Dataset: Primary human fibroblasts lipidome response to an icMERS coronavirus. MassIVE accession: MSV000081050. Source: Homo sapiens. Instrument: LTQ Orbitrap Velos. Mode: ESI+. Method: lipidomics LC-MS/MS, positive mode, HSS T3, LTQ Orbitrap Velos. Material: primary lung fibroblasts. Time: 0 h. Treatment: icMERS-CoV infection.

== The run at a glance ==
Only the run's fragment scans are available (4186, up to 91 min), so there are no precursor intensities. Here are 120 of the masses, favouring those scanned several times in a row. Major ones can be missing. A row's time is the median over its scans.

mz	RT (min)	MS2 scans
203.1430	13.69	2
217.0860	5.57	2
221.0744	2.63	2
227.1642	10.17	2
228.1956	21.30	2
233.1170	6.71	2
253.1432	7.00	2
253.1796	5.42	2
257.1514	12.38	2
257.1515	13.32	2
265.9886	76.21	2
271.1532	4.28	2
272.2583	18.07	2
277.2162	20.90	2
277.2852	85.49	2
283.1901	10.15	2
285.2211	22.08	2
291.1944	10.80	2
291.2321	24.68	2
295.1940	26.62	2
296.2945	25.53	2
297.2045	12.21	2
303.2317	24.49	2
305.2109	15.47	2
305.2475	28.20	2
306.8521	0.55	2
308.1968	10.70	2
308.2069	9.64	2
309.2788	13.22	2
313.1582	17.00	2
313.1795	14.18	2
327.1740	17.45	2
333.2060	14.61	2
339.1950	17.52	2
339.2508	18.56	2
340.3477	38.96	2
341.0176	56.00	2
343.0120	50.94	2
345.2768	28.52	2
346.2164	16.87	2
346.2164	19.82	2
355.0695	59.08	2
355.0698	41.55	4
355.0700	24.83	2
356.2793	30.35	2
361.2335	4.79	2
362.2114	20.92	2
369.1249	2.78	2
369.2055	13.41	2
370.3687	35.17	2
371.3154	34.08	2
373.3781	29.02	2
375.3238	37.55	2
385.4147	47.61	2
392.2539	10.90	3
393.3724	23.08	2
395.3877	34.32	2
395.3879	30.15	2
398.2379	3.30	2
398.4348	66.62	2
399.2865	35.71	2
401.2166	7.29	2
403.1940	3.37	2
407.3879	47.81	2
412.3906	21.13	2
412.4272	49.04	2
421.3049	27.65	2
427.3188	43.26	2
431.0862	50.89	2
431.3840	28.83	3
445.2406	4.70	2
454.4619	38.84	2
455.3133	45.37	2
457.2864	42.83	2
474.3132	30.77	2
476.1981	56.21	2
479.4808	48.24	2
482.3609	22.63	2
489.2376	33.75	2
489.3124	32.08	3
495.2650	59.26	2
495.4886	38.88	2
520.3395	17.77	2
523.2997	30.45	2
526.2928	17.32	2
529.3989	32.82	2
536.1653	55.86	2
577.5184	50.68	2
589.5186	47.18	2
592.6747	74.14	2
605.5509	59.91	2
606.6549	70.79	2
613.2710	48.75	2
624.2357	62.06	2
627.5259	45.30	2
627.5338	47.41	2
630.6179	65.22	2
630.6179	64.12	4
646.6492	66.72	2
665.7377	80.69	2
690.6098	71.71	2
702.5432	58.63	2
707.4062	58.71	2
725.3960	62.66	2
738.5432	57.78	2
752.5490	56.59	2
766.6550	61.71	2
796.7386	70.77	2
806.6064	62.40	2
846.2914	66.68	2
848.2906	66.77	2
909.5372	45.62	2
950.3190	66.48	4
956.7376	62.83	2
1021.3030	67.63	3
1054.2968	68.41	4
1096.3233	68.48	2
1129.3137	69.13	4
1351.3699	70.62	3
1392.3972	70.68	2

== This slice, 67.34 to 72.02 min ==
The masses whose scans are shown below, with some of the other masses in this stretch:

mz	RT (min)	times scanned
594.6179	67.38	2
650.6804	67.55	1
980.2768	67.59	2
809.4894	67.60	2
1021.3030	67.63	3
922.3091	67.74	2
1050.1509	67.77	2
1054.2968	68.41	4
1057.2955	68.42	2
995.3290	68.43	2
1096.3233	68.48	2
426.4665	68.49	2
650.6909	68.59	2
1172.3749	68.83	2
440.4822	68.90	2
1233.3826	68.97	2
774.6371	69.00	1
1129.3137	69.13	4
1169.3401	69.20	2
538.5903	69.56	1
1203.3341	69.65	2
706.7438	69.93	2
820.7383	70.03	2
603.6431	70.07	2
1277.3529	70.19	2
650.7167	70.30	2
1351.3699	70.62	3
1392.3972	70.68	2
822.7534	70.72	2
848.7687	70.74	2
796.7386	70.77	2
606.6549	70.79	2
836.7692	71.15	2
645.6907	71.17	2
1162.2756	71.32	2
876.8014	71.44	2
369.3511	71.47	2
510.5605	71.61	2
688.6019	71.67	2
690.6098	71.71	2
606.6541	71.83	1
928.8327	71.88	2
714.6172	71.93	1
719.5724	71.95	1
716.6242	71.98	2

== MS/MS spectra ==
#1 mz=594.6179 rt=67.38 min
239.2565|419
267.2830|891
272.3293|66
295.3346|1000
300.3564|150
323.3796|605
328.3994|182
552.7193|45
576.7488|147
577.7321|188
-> Tentative composition C39H80NO2+. Some main peaks are unassigned, so the spectrum may be mixed.

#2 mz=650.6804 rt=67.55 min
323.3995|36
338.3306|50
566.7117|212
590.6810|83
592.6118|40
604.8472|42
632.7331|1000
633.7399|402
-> Likely inorganic or metal-containing ion. (p = 0.65)

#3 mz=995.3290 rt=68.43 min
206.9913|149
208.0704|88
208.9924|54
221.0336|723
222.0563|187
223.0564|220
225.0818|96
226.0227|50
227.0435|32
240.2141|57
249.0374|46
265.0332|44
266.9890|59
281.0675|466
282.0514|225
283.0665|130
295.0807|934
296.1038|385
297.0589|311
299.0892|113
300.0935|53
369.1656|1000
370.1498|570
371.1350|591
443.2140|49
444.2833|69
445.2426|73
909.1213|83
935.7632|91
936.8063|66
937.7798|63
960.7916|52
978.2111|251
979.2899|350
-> Likely siloxane background ion. This scan alone may not settle the call. (p = 0.93)

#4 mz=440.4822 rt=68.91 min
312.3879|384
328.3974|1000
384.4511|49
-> Tentative composition C29H62NO+. Some main peaks are unassigned, so the spectrum may be mixed.

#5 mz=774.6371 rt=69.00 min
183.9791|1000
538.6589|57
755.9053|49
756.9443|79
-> Tentative composition C44H89NO7P+.

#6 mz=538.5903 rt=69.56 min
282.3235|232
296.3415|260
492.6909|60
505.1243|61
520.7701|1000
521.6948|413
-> Likely inorganic or metal-containing ion. (p = 0.65)

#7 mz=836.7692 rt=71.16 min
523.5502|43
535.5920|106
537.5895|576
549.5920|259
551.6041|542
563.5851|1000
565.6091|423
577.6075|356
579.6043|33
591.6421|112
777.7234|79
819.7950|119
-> The ion is C52H102NO6+. This scan alone may not settle the call.

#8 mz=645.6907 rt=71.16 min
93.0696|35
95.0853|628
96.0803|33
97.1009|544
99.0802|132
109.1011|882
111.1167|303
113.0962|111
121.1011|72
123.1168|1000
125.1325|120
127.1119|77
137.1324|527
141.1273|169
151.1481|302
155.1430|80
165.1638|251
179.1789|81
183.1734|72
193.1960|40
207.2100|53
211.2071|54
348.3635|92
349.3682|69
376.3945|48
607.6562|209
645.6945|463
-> Tentative composition C45H89O+. (p = 0.56).
Peak formulas, by exact mass: m/z 645.6945 C45H89O+ (precursor); m/z 207.2100 C15H27+; m/z 183.1734 C12H23O+; m/z 179.1789 C13H23+; m/z 165.1638 C12H21+; m/z 155.1430 C10H19O+; m/z 151.1481 C11H19+; m/z 141.1273 C9H17O+; m/z 137.1324 C10H17+; m/z 127.1119 C8H15O+; m/z 125.1325 C9H17+; m/z 123.1168 C9H15+; m/z 121.1011 C9H13+; m/z 113.0962 C7H13O+; m/z 111.1167 C8H15+; m/z 109.1011 C8H13+; m/z 99.0802 C6H11O+; m/z 97.1009 C7H13+; m/z 95.0853 C7H11+

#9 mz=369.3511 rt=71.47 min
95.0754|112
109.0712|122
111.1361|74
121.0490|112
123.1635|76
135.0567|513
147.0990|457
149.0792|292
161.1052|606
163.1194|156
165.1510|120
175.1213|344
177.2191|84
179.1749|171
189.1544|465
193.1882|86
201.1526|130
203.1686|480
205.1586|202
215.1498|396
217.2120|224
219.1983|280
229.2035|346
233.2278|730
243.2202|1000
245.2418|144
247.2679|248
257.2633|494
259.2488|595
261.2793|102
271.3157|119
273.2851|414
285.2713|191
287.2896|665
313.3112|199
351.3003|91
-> The ion is C27H45+. This scan alone may not settle the call. Some main peaks are unassigned, so the spectrum may be mixed.

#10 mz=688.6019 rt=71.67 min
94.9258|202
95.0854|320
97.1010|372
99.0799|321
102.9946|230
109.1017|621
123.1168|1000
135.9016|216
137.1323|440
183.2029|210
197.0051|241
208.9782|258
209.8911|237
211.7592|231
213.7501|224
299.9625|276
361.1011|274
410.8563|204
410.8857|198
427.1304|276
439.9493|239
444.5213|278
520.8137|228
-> Tentative composition C47H78NO2+.

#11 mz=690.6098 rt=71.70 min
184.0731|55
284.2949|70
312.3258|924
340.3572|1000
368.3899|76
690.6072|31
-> Tentative composition C47H78NO2+. The selected precursor is its M+2 isotope peak. (p = 0.59)

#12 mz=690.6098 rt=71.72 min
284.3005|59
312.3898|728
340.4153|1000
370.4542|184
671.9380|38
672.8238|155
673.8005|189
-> Tentative composition C47H78NO2+. The selected precursor is its M+2 isotope peak.

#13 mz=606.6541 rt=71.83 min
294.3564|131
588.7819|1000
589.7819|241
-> Likely inorganic or metal-containing ion. (p = 0.80)

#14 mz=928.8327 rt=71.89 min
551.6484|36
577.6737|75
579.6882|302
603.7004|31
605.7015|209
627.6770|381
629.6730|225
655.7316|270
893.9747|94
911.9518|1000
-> Tentative composition C59H110NO6+.

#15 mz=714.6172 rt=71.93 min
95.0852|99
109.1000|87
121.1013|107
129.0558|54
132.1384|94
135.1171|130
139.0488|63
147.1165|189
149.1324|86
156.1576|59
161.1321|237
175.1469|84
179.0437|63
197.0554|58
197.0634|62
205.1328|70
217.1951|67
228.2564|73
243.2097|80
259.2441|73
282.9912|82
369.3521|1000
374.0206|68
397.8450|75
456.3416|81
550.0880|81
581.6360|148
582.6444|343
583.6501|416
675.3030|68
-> Lipid: CE 22:6 (C49H76O2, [M+NH4]+). Double-bond position and branching are not determined.
Peak formulas, by exact mass: m/z 369.3521 C27H45+; m/z 243.2097 C18H27+; m/z 217.1951 C16H25+; m/z 161.1321 C12H17+; m/z 149.1324 C11H17+; m/z 147.1165 C11H15+; m/z 135.1171 C10H15+; m/z 132.1384 C7H18NO+; m/z 121.1013 C9H13+; m/z 95.0852 C7H11+

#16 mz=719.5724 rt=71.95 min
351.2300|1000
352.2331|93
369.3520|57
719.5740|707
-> Comes out with scan 15, and the two masses fit one molecule, C49H76O2, as [M+NH4]+ there and [M+Na]+ here. Probably CE 22:6, C49H76O2, as [M+Na]+. (p = 0.79).
Peak formulas, by exact mass: m/z 719.5740 C49H76NaO2+ (precursor); m/z 369.3520 C27H45+; m/z 351.2300 C22H32NaO2+

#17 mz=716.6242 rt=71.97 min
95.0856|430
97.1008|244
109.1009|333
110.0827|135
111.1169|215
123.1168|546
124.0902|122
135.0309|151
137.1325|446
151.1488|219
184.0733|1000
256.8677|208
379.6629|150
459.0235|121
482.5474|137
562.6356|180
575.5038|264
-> Low-mass fragments fit 137.1325 C10H17+, 123.1168 C9H15+, 111.1169 C8H15+, 109.1009 C8H13+, 97.1008 C7H13+, 95.0856 C7H11+. No formula scored well. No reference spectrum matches.

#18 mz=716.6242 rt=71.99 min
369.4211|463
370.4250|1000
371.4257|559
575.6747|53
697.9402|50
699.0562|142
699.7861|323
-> Tentative composition C49H80NO2+. The selected precursor is its M+2 isotope peak.

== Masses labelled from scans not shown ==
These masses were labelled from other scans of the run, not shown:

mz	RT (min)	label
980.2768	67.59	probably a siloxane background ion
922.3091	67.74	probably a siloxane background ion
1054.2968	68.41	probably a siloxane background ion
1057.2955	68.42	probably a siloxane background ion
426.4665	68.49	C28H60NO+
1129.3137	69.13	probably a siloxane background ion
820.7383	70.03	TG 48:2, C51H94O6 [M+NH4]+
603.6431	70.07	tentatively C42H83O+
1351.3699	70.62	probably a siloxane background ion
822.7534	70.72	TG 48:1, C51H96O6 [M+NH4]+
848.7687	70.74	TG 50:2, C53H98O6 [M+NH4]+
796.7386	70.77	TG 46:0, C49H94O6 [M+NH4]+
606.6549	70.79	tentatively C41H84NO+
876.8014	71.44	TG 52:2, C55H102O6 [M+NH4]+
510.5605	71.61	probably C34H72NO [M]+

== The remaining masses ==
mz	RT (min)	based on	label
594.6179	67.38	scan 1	tentatively C39H80NO2+ (the spectrum may be mixed)
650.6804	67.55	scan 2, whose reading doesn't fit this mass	unknown
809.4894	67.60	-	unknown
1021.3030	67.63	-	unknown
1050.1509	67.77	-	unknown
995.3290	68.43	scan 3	probably a siloxane background ion
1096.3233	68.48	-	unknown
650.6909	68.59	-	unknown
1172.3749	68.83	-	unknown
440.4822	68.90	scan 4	tentatively C29H62NO+ (the spectrum may be mixed)
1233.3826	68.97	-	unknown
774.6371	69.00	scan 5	tentatively C44H89NO7P+
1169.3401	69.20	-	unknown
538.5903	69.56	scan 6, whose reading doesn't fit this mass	unknown
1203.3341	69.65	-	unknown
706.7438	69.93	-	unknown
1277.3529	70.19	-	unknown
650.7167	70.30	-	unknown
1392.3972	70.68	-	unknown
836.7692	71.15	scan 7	probably C52H102NO6+
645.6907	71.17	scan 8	tentatively C45H89O+
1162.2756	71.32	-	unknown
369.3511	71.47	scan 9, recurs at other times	probably C27H45+ (the spectrum may be mixed) (perhaps background, or a peak's tail)
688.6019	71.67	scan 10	tentatively C47H78NO2+
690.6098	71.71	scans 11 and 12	perhaps an isotope peak of C47H78NO2+
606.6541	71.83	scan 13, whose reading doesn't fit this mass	unknown
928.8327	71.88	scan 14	tentatively C59H110NO6+
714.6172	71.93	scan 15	CE 22:6, C49H76O2 [M+NH4]+
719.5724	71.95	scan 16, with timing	probably [M+Na]+ of the molecule that gives 714.6172 (CE 22:6)
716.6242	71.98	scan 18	perhaps an isotope peak of C49H80NO2+

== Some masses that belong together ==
- At 71.93 min, 2 masses probably come from one molecule, CE 22:6 (C49H76O2): 714.6172 [M+NH4]+ and 719.5724 [M+Na]+.